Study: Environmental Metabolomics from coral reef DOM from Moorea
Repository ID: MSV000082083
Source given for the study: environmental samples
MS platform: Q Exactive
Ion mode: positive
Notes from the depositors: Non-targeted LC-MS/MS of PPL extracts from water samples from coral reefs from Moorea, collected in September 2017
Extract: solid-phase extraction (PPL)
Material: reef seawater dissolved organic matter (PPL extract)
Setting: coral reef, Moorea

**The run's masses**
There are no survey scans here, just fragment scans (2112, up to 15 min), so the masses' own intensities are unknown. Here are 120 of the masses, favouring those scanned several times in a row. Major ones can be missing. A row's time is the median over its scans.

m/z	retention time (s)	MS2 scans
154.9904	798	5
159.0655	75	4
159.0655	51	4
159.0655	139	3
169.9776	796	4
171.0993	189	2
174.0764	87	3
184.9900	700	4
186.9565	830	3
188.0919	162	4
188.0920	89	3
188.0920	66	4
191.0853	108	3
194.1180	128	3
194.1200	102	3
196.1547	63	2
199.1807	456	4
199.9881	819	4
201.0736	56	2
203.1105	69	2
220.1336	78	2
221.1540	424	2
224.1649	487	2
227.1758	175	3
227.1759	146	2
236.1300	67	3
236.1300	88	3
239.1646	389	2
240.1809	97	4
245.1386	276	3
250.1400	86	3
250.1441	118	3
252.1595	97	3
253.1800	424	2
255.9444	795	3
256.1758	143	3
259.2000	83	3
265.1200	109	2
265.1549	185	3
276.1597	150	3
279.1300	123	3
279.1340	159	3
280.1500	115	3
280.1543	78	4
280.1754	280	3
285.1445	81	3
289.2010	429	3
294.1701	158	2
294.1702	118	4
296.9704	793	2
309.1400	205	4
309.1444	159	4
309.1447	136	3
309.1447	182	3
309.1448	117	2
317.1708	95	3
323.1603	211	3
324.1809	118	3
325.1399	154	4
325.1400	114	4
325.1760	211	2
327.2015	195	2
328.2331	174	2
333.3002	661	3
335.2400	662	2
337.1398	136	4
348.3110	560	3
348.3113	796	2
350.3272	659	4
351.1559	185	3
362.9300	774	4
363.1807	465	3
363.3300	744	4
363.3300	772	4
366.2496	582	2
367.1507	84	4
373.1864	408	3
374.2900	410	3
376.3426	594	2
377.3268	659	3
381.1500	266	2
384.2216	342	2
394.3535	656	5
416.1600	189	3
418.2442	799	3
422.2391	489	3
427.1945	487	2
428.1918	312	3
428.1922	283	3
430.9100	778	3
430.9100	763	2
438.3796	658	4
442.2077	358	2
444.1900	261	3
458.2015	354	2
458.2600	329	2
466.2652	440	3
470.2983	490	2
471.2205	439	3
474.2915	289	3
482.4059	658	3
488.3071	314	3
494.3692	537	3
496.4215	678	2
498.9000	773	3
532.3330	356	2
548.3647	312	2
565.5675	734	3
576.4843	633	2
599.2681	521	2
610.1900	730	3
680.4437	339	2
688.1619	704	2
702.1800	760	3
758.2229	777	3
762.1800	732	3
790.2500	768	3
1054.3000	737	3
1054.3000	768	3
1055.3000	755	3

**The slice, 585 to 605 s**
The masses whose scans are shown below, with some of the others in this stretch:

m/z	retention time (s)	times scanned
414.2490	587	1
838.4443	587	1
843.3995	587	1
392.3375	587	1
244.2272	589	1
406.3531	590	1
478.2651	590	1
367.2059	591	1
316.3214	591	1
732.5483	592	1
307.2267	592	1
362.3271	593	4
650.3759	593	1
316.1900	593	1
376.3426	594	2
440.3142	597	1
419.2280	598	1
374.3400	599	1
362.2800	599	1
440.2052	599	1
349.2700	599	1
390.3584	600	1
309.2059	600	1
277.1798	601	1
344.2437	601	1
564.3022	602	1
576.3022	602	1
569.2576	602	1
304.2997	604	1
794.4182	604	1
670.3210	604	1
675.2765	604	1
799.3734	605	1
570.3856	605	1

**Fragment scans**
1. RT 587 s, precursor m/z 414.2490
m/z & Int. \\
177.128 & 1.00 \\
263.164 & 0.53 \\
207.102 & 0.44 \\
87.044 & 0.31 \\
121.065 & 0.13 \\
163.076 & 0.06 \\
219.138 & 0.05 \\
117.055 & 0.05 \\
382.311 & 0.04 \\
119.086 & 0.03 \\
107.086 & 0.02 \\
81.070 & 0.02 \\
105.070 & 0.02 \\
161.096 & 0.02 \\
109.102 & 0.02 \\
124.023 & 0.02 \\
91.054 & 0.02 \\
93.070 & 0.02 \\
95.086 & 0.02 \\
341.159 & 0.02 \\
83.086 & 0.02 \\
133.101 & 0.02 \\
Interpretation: Ion C21H36NO7+, likely [M+NH4]+ of C21H32O7; structure open. Class: Benzene and substituted derivatives.
Annotated peaks: m/z 263.164 C16H23O3+ (C5H13NO4 lost); m/z 219.138 C14H19O2+ (C7H17NO5 lost); m/z 207.102 C12H15O3+; m/z 177.128 C12H17O+; m/z 163.076 C10H11O2+; m/z 121.065 C8H9O+; m/z 117.055 C5H9O3+; m/z 87.044 C4H7O2+

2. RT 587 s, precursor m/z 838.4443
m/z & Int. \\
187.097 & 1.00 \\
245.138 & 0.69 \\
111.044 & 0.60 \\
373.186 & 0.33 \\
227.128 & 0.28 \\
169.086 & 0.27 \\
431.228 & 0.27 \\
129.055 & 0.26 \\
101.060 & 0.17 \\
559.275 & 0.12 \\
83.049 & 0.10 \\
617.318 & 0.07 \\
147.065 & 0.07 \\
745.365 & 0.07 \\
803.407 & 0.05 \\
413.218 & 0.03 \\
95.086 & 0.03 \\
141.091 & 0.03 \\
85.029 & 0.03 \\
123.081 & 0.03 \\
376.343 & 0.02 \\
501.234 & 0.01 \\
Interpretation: Ion C39H68NO18+, likely [M+NH4]+ of C39H64O18; structure open.
Annotated peaks: m/z 803.407 C39H63O17+ (H2O + NH3 lost); m/z 745.365 C36H57O16+; m/z 617.318 C30H49O13+; m/z 559.275 C27H43O12+; m/z 431.228 C21H35O9+; m/z 373.186 C18H29O8+; m/z 245.138 C12H21O5+; m/z 227.128 C12H19O4+; m/z 187.097 C9H15O4+; m/z 169.086 C9H13O3+; m/z 147.065 C6H11O4+; m/z 129.055 C6H9O3+; m/z 111.044 C6H7O2+; m/z 101.060 C5H9O2+; m/z 83.049 C5H7O+

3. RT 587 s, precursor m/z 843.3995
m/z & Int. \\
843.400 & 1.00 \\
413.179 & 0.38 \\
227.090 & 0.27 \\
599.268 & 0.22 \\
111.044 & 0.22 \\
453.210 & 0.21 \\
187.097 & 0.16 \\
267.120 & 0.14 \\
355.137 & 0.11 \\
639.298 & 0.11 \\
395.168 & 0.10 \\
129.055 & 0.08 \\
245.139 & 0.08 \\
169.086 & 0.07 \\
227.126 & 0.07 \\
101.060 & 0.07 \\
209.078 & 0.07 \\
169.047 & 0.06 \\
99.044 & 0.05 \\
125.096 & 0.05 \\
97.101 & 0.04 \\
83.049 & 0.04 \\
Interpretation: Appears at about the same time as scan 2, and together they fit one molecule, C39H64O18, as [M+NH4]+ there and [M+Na]+ here. That would make the ion C39H64NaO18+.
Annotated peaks: m/z 843.400 C39H64NaO18+ precursor; m/z 639.298 C30H48NaO13+; m/z 599.268 C27H44NaO13+; m/z 453.210 C21H34NaO9+; m/z 413.179 C18H30NaO9+; m/z 395.168 C18H28NaO8+; m/z 355.137 C15H24NaO8+; m/z 267.120 C12H20NaO5+; m/z 245.139 C12H21O5+; m/z 227.126 C10H20NaO4+; m/z 227.090 C9H16NaO5+; m/z 209.078 C9H14NaO4+; m/z 187.097 C9H15O4+; m/z 169.086 C9H13O3+; m/z 169.047 C6H10NaO4+; m/z 129.055 C6H9O3+; m/z 125.096 C8H13O+; m/z 111.044 C6H7O2+; m/z 101.060 C5H9O2+; m/z 99.044 C5H7O2+; m/z 97.101 C7H13+; m/z 83.049 C5H7O+

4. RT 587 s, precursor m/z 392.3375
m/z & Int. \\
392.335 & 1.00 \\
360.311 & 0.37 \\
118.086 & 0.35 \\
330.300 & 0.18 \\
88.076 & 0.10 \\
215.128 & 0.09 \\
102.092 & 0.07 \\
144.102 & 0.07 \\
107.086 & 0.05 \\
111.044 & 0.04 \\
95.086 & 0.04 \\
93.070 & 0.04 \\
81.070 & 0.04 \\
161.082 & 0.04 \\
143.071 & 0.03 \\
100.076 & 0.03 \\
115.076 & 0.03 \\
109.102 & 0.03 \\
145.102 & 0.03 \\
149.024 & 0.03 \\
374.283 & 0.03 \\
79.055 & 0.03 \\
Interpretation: Losses from the precursor: CH4O to 360.311. Tentative formulas, best first: C21H46NO5+, score 0.84. Assuming C21H46NO5+: fragment formulas: 360.311 C20H42NO4+, 330.300 C19H40NO3+, 215.128 C11H19O4+, 161.082 C7H13O4+, 145.102 C11H13+, 143.071 C7H11O3+, 115.076 C6H11O2+, 111.044 C6H7O2+, 109.102 C8H13+, 107.086 C8H11+, 95.086 C7H11+, 93.070 C7H9+, 81.070 C6H9+, 79.055 C6H7+. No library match.

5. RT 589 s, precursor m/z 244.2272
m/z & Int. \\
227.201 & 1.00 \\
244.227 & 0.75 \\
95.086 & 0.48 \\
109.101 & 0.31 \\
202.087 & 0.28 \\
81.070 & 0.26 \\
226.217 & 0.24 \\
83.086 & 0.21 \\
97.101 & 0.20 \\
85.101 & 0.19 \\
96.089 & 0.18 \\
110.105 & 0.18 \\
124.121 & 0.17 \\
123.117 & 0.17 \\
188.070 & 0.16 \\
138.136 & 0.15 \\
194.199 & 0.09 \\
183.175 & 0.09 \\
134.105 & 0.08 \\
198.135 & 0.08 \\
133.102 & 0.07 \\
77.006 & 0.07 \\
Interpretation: Ion C14H30NO2+, likely [M+H]+ of C14H29NO2; structure open. Class: Organonitrogen compounds.
Annotated peaks: m/z 244.227 C14H30NO2+ precursor; m/z 227.201 C14H27O2+ (NH3 lost); m/z 226.217 C14H28NO+ (H2O lost); m/z 183.175 C12H23O+ (C2H7NO lost); m/z 133.102 C10H13+; m/z 123.117 C9H15+; m/z 109.101 C8H13+; m/z 97.101 C7H13+ (C7H17NO2 lost); m/z 95.086 C7H11+; m/z 85.101 C6H13+ (C8H17NO2 lost); m/z 83.086 C6H11+ (C8H19NO2 lost); m/z 81.070 C6H9+

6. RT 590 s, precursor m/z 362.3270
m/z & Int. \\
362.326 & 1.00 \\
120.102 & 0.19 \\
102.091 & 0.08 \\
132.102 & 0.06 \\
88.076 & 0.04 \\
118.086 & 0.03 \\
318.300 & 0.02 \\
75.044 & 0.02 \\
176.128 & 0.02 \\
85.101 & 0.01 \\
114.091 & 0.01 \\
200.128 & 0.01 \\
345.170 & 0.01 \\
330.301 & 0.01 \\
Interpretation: Composition C20H44NO4+; not identified further.
Annotated peaks: m/z 362.326 C20H44NO4+ precursor; m/z 318.300 C18H40NO3+ (C2H4O lost); m/z 176.128 C8H18NO3+ (C12H26O lost); m/z 132.102 C6H14NO2+; m/z 120.102 C5H14NO2+; m/z 118.086 C5H12NO2+; m/z 102.091 C5H12NO+; m/z 88.076 C4H10NO+; m/z 85.101 C6H13+; m/z 75.044 C3H7O2+

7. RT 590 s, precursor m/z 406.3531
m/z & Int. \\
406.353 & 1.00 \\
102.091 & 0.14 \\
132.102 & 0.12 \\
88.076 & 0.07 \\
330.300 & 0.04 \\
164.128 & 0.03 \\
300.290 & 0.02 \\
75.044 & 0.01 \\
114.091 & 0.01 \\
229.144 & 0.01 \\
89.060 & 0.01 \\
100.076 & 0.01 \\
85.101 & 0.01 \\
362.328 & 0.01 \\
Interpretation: Composition C22H48NO5+; not identified further.
Annotated peaks: m/z 406.353 C22H48NO5+ precursor; m/z 362.328 C20H44NO4+ (C2H4O lost); m/z 330.300 C19H40NO3+ (C3H8O2 lost); m/z 300.290 C18H38NO2+ (C4H10O3 lost); m/z 164.128 C7H18NO3+; m/z 132.102 C6H14NO2+; m/z 114.091 C6H12NO+; m/z 102.091 C5H12NO+; m/z 100.076 C5H10NO+; m/z 88.076 C4H10NO+; m/z 85.101 C6H13+; m/z 75.044 C3H7O2+

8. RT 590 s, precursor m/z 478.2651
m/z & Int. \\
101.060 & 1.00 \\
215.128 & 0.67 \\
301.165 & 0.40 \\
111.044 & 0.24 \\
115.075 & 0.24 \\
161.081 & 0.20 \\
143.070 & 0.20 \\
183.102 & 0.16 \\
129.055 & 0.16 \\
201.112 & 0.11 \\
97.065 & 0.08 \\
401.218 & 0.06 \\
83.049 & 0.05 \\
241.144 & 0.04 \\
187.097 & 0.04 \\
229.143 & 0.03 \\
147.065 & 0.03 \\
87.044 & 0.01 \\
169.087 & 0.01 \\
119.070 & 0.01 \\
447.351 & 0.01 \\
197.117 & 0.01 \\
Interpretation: Ion C22H40NO10+, likely [M+NH4]+ of C22H36O10; structure open. Class: Carboxylic acids and derivatives.
Annotated peaks: m/z 401.218 C20H33O8+ (C2H7NO2 lost); m/z 301.165 C15H25O6+ (C7H15NO4 lost); m/z 215.128 C11H19O4+; m/z 201.112 C10H17O4+; m/z 183.102 C10H15O3+; m/z 161.081 C7H13O4+; m/z 143.070 C7H11O3+; m/z 129.055 C6H9O3+; m/z 115.075 C6H11O2+; m/z 111.044 C6H7O2+; m/z 101.060 C5H9O2+; m/z 97.065 C6H9O+; m/z 83.049 C5H7O+

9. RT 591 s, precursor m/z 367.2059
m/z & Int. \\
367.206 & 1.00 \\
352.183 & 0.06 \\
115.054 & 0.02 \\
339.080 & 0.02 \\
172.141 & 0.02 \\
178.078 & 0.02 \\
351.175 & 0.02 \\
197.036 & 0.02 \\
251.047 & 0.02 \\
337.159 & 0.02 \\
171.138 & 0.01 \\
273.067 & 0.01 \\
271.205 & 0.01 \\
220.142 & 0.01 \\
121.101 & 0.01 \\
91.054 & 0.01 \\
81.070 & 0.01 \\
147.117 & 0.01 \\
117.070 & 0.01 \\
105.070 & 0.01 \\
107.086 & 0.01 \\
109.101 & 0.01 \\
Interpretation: Low-mass fragments fit 171.138 C10H19O2+, 147.117 C11H15+, 121.101 C9H13+, 117.070 C9H9+, 115.054 C9H7+, 109.101 C8H13+, 107.086 C8H11+, 105.070 C8H9+, 91.054 C7H7+, 81.070 C6H9+. Often a marker: 91.054 (benzyl or tropylium); isomers are possible. No confident formula. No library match.

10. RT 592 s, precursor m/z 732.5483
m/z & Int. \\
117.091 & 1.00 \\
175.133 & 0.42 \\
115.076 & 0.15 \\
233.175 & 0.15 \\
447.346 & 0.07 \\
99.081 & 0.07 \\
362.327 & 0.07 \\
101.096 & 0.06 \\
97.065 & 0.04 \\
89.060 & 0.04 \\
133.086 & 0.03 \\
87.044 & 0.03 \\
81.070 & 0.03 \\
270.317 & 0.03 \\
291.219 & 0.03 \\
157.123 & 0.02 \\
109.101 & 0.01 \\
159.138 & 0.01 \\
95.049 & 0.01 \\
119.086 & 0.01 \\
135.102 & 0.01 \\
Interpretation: [M+NH4]+ of C36H74O13; best candidate, uncertain: PPG (12), CC(O)COC(C)COC(C)COC(C)COC(C)COC(C)COC(C)COC(C)COC(C)COC(C)COC(C)COC(C)CO. Class: Organooxygen compounds.
Structure candidates for C36H74O13 [M+NH4]+, most likely first: PPG (12), CC(O)COC(C)COC(C)COC(C)COC(C)COC(C)COC(C)COC(C)COC(C)COC(C)COC(C)COC(C)CO (68%); OCCCOCCCOCCCOCCCOCCCOCCCOCCCOCCCOCCCOCCCOCCCOCCCO (5%); not listed (27%)
Annotated peaks: m/z 362.327 C20H44NO4+; m/z 233.175 C12H25O4+; m/z 175.133 C9H19O3+; m/z 117.091 C6H13O2+; m/z 115.076 C6H11O2+; m/z 101.096 C6H13O+; m/z 99.081 C6H11O+

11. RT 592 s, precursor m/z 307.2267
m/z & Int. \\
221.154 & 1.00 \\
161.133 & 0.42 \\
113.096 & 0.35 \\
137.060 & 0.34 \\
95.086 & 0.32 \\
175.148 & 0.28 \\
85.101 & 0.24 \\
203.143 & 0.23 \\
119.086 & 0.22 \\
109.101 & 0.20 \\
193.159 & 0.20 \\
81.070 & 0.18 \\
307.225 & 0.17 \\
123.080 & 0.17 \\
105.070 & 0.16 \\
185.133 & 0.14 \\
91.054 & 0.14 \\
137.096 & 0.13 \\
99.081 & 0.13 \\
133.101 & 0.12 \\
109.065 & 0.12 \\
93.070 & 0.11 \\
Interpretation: Best ion formula, uncertain: C19H31O3+.
Annotated peaks: m/z 307.225 C19H31O3+ precursor; m/z 221.154 C14H21O2+ (C5H10O lost); m/z 203.143 C14H19O+ (C5H12O2 lost); m/z 193.159 C13H21O+ (C6H10O2 lost); m/z 175.148 C13H19+ (C6H12O3 lost); m/z 161.133 C12H17+ (C7H14O3 lost); m/z 137.096 C9H13O+ (C10H18O2 lost); m/z 137.060 C8H9O2+ (C11H22O lost); m/z 133.101 C10H13+ (C9H18O3 lost); m/z 123.080 C8H11O+ (C11H20O2 lost); m/z 119.086 C9H11+ (C10H20O3 lost); m/z 113.096 C7H13O+ (C12H18O2 lost); m/z 109.101 C8H13+ (C11H18O3 lost); m/z 109.065 C7H9O+ (C12H22O2 lost); m/z 105.070 C8H9+; m/z 99.081 C6H11O+; m/z 95.086 C7H11+; m/z 93.070 C7H9+; m/z 91.054 C7H7+; m/z 85.101 C6H13+; m/z 81.070 C6H9+

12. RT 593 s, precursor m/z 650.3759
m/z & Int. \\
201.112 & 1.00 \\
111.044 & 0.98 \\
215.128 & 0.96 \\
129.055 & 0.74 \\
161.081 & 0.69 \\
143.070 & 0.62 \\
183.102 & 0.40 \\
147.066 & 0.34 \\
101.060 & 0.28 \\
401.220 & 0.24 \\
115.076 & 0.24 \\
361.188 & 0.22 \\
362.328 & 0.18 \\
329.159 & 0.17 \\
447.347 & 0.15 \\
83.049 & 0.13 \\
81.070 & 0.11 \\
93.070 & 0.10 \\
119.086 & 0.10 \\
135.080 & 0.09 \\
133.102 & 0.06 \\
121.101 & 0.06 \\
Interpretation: Ion C31H56NO13+, likely [M+NH4]+ of C31H52O13; structure open.
Annotated peaks: m/z 447.347 C28H47O4+; m/z 362.328 C20H44NO4+; m/z 329.159 C16H25O7+; m/z 215.128 C11H19O4+; m/z 201.112 C10H17O4+; m/z 183.102 C10H15O3+; m/z 161.081 C7H13O4+; m/z 147.066 C6H11O4+; m/z 143.070 C7H11O3+; m/z 135.080 C9H11O+; m/z 133.102 C10H13+; m/z 129.055 C6H9O3+; m/z 121.101 C9H13+; m/z 119.086 C9H11+; m/z 115.076 C6H11O2+; m/z 111.044 C6H7O2+; m/z 101.060 C5H9O2+; m/z 93.070 C7H9+; m/z 83.049 C5H7O+; m/z 81.070 C6H9+

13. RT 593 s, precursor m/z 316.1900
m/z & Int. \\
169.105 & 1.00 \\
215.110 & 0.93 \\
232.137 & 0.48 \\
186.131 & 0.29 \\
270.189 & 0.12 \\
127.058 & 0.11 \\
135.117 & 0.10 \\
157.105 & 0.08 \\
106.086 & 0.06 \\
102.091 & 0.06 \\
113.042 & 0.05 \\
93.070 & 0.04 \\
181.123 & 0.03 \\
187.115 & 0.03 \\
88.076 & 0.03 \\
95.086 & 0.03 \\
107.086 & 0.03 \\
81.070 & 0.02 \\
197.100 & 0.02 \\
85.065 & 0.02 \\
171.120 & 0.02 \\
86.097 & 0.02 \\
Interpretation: Low-mass fragments fit 135.117 C10H15+, 106.086 C4H12NO2+, 102.091 C5H12NO+. No confident formula. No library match.

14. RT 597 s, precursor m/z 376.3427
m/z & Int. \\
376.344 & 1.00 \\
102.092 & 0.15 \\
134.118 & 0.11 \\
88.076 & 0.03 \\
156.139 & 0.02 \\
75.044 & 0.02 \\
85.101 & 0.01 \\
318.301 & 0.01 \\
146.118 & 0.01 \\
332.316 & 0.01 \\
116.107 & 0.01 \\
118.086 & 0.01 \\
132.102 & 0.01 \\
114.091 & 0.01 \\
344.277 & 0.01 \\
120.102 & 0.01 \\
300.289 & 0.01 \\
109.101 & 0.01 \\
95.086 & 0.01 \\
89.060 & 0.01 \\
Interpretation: Composition C21H46NO4+; not identified further.
Annotated peaks: m/z 376.344 C21H46NO4+ precursor; m/z 332.316 C19H42NO3+ (C2H4O lost); m/z 318.301 C18H40NO3+ (C3H6O lost); m/z 156.139 C9H18NO+; m/z 146.118 C7H16NO2+; m/z 134.118 C6H16NO2+; m/z 132.102 C6H14NO2+; m/z 120.102 C5H14NO2+; m/z 118.086 C5H12NO2+; m/z 116.107 C6H14NO+; m/z 114.091 C6H12NO+; m/z 102.092 C5H12NO+; m/z 88.076 C4H10NO+; m/z 85.101 C6H13+; m/z 75.044 C3H7O2+

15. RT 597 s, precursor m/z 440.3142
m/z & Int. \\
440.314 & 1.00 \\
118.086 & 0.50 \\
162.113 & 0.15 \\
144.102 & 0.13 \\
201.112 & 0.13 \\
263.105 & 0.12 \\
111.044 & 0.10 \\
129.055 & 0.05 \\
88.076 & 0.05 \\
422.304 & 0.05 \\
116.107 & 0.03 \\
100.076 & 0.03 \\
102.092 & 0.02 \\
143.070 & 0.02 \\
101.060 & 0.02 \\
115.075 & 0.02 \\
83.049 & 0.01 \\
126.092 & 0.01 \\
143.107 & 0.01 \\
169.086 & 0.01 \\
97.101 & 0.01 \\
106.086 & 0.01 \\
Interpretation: C21H47NO6P+ fits the precursor's mass; [M+H]+ of C21H46NO6P. Structure not assigned.
Annotated peaks: m/z 440.314 C21H47NO6P+ precursor; m/z 422.304 C21H45NO5P+ (H2O lost); m/z 162.113 C7H16NO3+; m/z 144.102 C7H14NO2+; m/z 129.055 C6H9O3+; m/z 118.086 C5H12NO2+; m/z 116.107 C6H14NO+; m/z 111.044 C6H7O2+; m/z 102.092 C5H12NO+; m/z 100.076 C5H10NO+; m/z 88.076 C4H10NO+

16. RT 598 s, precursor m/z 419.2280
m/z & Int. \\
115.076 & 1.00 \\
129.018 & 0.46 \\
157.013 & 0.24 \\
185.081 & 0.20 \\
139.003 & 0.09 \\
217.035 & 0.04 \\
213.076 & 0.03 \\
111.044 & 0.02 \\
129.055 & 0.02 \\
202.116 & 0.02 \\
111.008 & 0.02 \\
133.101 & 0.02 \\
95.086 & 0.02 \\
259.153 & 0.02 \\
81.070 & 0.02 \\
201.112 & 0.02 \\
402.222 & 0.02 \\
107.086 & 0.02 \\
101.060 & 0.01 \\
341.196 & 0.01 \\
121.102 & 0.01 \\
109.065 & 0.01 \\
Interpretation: [M+H]+ of C20H34O9; a weak lead is CCCCOC(=O)COC(=O)CC(O)(CC(=O)OCCCC)C(=O)OCCCC or something close to it.
Annotated peaks: m/z 185.081 C9H13O4+; m/z 157.013 C6H5O5+; m/z 129.018 C5H5O4+; m/z 115.076 C6H11O2+

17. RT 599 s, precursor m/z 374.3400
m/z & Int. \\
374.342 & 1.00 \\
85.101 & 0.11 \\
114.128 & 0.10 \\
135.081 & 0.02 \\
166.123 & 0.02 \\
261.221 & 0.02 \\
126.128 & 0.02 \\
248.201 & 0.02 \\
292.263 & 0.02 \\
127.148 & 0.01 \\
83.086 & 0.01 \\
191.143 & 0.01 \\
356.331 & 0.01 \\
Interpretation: Low-mass fragments fit 166.123 C10H16NO+, 135.081 C9H11O+, 127.148 C9H19+, 126.128 C8H16N+, 114.128 C7H16N+, 85.101 C6H13+, 83.086 C6H11+. No confident formula. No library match.

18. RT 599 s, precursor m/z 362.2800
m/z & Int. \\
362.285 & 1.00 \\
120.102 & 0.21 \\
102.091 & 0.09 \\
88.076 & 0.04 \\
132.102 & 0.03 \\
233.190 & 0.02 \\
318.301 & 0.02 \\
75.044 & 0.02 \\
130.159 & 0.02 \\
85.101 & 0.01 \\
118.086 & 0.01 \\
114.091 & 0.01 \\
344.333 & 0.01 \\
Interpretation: Tentative formulas, best first: C21H36N3O2+, score 0.56. The first would be C21H35N3O2 as [M+H]+. Assuming C21H36N3O2+: assigned ions: 233.190 C16H25O+, 132.102 C6H14NO2+, 130.159 C8H20N+, 120.102 C5H14NO2+, 118.086 C5H12NO2+, 102.091 C5H12NO+, 88.076 C4H10NO+, 85.101 C6H13+, 75.044 C3H7O2+. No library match.

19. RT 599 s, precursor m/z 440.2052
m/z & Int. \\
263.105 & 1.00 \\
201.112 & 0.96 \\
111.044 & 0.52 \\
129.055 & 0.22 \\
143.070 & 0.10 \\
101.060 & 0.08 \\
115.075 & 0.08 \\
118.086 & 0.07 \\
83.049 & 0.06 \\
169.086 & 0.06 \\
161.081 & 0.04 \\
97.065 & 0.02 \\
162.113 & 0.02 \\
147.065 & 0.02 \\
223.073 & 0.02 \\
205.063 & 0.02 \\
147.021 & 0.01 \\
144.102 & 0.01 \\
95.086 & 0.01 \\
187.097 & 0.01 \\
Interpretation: Best ion formula, uncertain: C19H35ClNO8+.
Annotated peaks: m/z 263.105 C12H20ClO4+ (C7H15NO4 lost); m/z 201.112 C10H17O4+; m/z 169.086 C9H13O3+; m/z 143.070 C7H11O3+; m/z 129.055 C6H9O3+; m/z 115.075 C6H11O2+; m/z 111.044 C6H7O2+; m/z 101.060 C5H9O2+; m/z 83.049 C5H7O+

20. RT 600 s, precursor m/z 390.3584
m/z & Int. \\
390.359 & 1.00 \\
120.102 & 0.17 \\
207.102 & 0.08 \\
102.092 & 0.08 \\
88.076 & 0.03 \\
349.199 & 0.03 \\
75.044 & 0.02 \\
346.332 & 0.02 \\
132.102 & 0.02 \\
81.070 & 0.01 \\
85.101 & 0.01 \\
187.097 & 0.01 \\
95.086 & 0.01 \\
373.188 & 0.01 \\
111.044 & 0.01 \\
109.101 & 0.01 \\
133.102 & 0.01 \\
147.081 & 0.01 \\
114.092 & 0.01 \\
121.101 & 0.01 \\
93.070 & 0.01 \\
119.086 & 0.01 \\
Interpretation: Ion C22H48NO4+, likely [M]+ of C22H48NO4; structure open.
Annotated peaks: m/z 390.359 C22H48NO4+ precursor; m/z 346.332 C20H44NO3+ (C2H4O lost); m/z 133.102 C10H13+; m/z 132.102 C6H14NO2+; m/z 121.101 C9H13+; m/z 120.102 C5H14NO2+; m/z 114.092 C6H12NO+; m/z 111.044 C6H7O2+; m/z 109.101 C8H13+; m/z 102.092 C5H12NO+; m/z 95.086 C7H11+; m/z 88.076 C4H10NO+; m/z 85.101 C6H13+; m/z 81.070 C6H9+; m/z 75.044 C3H7O2+

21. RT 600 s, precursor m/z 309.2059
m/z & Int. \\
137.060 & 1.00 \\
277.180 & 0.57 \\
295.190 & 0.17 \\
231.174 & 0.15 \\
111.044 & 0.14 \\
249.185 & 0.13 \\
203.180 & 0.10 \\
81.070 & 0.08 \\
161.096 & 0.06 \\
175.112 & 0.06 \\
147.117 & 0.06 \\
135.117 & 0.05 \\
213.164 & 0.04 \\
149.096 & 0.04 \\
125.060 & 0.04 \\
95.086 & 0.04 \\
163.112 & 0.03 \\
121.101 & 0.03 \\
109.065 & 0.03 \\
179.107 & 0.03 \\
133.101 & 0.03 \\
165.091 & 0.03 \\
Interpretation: Ion C18H29O4+, likely [M+H]+ of C18H28O4; structure open.
Annotated peaks: m/z 295.190 C17H27O4+ (CH2 lost); m/z 277.180 C17H25O3+ (CH4O lost); m/z 249.185 C16H25O2+ (C2H4O2 lost); m/z 231.174 C16H23O+ (C2H6O3 lost); m/z 213.164 C16H21+; m/z 203.180 C15H23+ (C3H6O4 lost); m/z 175.112 C12H15O+ (C6H14O3 lost); m/z 161.096 C11H13O+ (C7H16O3 lost); m/z 149.096 C10H13O+ (C8H16O3 lost); m/z 147.117 C11H15+ (C7H14O4 lost); m/z 137.060 C8H9O2+ (C10H20O2 lost); m/z 135.117 C10H15+ (C8H14O4 lost); m/z 111.044 C6H7O2+ (C12H22O2 lost); m/z 81.070 C6H9+

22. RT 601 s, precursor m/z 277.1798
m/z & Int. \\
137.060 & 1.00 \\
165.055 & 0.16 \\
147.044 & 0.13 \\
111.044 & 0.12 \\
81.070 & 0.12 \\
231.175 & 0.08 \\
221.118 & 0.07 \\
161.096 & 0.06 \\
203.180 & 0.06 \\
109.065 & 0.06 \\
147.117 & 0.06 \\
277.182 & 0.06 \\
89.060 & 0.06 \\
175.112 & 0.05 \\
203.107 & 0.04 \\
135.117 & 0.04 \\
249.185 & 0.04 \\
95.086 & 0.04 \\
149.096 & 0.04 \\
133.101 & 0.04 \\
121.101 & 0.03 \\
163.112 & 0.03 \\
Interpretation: Composition C17H25O3+; not identified further.
Annotated peaks: m/z 277.182 C17H25O3+ precursor; m/z 249.185 C16H25O2+ (CO lost); m/z 231.175 C16H23O+ (CH2O2 lost); m/z 221.118 C13H17O3+ (C4H8 lost); m/z 203.180 C15H23+ (C2H2O3 lost); m/z 203.107 C13H15O2+ (C4H10O lost); m/z 175.112 C12H15O+ (C5H10O2 lost); m/z 165.055 C9H9O3+ (C8H16 lost); m/z 161.096 C11H13O+ (C6H12O2 lost); m/z 147.117 C11H15+ (C6H10O3 lost); m/z 147.044 C9H7O2+ (C8H18O lost); m/z 137.060 C8H9O2+ (C9H16O lost); m/z 135.117 C10H15+ (C7H10O3 lost); m/z 111.044 C6H7O2+ (C11H18O lost); m/z 109.065 C7H9O+ (C10H16O2 lost); m/z 95.086 C7H11+ (C10H14O3 lost); m/z 81.070 C6H9+ (C11H16O3 lost)

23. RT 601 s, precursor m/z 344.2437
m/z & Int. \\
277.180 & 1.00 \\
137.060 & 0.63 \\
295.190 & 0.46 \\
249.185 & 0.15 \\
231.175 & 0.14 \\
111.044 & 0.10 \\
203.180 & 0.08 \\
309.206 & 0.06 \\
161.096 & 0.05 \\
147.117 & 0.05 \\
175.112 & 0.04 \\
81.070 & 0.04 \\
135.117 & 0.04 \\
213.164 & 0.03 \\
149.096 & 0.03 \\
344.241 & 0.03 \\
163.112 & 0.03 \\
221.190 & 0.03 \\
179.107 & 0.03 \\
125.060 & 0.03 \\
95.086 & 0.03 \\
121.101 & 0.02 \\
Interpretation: Composition C18H34NO5+; not identified further.
Annotated peaks: m/z 344.241 C18H34NO5+ precursor; m/z 309.206 C18H29O4+ (H2O + NH3 lost); m/z 295.190 C17H27O4+; m/z 277.180 C17H25O3+; m/z 249.185 C16H25O2+; m/z 231.175 C16H23O+; m/z 203.180 C15H23+; m/z 175.112 C12H15O+; m/z 161.096 C11H13O+; m/z 147.117 C11H15+; m/z 137.060 C8H9O2+; m/z 135.117 C10H15+; m/z 111.044 C6H7O2+; m/z 81.070 C6H9+

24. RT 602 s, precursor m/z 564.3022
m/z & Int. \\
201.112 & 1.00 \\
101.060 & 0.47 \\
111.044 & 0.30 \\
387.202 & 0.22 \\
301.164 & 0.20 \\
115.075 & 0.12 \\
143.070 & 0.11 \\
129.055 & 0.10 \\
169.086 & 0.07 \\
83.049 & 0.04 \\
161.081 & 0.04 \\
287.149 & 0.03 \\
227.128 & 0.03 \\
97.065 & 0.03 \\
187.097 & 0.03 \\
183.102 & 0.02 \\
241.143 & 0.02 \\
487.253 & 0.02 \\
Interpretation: Ion C26H46NO12+, likely [M+NH4]+ of C26H42O12; structure open. Class: Carboxylic acids and derivatives.
Annotated peaks: m/z 387.202 C19H31O8+ (C7H15NO4 lost); m/z 301.164 C15H25O6+; m/z 201.112 C10H17O4+; m/z 169.086 C9H13O3+; m/z 161.081 C7H13O4+; m/z 143.070 C7H11O3+; m/z 129.055 C6H9O3+; m/z 115.075 C6H11O2+; m/z 111.044 C6H7O2+; m/z 101.060 C5H9O2+; m/z 83.049 C5H7O+

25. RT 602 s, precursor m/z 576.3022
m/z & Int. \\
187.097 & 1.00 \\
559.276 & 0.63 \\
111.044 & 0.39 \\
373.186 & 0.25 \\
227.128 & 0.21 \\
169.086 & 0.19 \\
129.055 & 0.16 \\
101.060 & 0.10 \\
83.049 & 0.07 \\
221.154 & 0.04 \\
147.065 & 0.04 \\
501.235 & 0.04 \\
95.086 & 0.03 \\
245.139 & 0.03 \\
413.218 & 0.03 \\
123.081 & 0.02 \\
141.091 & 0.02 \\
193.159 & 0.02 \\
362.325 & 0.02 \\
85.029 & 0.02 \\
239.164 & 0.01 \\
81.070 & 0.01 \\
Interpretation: Ion C27H46NO12+, likely [M+NH4]+ of C27H42O12; structure open.
Annotated peaks: m/z 559.276 C27H43O12+ (NH3 lost); m/z 373.186 C18H29O8+; m/z 227.128 C12H19O4+; m/z 221.154 C14H21O2+; m/z 187.097 C9H15O4+; m/z 169.086 C9H13O3+; m/z 129.055 C6H9O3+; m/z 111.044 C6H7O2+; m/z 101.060 C5H9O2+; m/z 83.049 C5H7O+

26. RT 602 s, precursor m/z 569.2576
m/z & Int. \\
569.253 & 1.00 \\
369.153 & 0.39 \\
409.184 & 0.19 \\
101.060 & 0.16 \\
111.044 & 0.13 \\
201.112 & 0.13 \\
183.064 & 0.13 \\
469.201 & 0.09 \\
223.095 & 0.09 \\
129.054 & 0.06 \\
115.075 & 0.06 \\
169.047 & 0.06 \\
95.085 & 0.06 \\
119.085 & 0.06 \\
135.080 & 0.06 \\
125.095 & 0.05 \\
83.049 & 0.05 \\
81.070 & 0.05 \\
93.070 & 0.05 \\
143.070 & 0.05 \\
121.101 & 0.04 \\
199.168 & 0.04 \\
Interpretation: Appears at about the same time as scan 24, and together they fit one molecule, C26H42O12, as [M+NH4]+ there and [M+Na]+ here. From this scan alone: Low-mass fragments fit 121.101 C9H13+, 119.085 C9H11+, 115.075 C6H11O2+, 111.044 C6H7O2+, 101.060 C5H9O2+, 93.070 C7H9+, 83.049 C5H7O+, 81.070 C6H9+. No confident formula. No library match.

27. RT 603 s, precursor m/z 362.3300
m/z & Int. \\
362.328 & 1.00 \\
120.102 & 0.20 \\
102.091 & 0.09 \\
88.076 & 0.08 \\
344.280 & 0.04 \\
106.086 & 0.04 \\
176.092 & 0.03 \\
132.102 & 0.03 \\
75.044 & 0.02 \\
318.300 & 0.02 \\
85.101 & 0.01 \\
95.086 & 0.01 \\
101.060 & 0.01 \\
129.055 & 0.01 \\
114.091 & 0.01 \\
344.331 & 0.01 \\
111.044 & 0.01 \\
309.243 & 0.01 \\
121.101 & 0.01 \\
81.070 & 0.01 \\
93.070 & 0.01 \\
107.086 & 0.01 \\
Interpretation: Low-mass fragments fit 132.102 C6H14NO2+, 120.102 C5H14NO2+, 106.086 C4H12NO2+, 102.091 C5H12NO+, 88.076 C4H10NO+, 85.101 C6H13+, 75.044 C3H7O2+. No confident formula. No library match.

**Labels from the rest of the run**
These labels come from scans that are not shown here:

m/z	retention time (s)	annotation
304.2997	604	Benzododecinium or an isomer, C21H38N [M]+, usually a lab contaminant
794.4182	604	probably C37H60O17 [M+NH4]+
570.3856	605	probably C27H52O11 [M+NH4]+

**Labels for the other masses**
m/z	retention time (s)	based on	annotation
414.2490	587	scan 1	probably C21H32O7 [M+NH4]+
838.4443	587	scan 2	probably C39H64O18 [M+NH4]+
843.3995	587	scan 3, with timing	probably [M+Na]+ of the molecule that gives 838.4443 (C39H64O18)
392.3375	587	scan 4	unknown
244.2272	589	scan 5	probably C14H29NO2 [M+H]+
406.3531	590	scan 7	C22H48NO5+
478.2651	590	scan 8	probably C22H36O10 [M+NH4]+
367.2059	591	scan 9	unknown
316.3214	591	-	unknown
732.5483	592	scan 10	tentatively PPG (12), C36H74O13 [M+NH4]+, usually a lab contaminant
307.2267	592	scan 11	tentatively C19H31O3+
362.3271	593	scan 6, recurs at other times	C20H44NO4+ (perhaps background, or a peak's tail)
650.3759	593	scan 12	probably C31H52O13 [M+NH4]+
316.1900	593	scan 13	unknown
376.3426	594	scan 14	C21H46NO4+
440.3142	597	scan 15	probably C21H46NO6P [M+H]+
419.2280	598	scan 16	tentatively CCCCOC(=O)COC(=O)CC(O)(CC(=O)OCCCC)C(=O)OCCCC or an isomer, C20H34O9 [M+H]+, usually a lab contaminant
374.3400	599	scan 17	unknown
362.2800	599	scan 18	unknown
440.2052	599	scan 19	tentatively C19H35ClNO8+
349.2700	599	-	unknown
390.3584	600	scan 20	probably C22H48NO4 [M]+
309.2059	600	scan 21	probably C18H28O4 [M+H]+
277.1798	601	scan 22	C17H25O3+
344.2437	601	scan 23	C18H34NO5+
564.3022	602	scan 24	probably C26H42O12 [M+NH4]+
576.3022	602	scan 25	probably C27H42O12 [M+NH4]+
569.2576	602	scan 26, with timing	probably [M+Na]+ of the molecule that gives 564.3022 (C26H42O12)
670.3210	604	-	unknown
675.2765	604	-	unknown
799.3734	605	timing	probably [M+Na]+ of the molecule that gives 794.4182 (C37H60O17)

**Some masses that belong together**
- At 587 s, 2 masses probably come from one molecule, C39H64O18: 838.4443 [M+NH4]+ and 843.3995 [M+Na]+.
- At 602 s, 2 masses probably come from one molecule, C26H42O12: 564.3022 [M+NH4]+ and 569.2576 [M+Na]+.
- At 604 s, 2 masses probably come from one molecule, C37H60O17: 794.4182 [M+NH4]+ and 799.3734 [M+Na]+.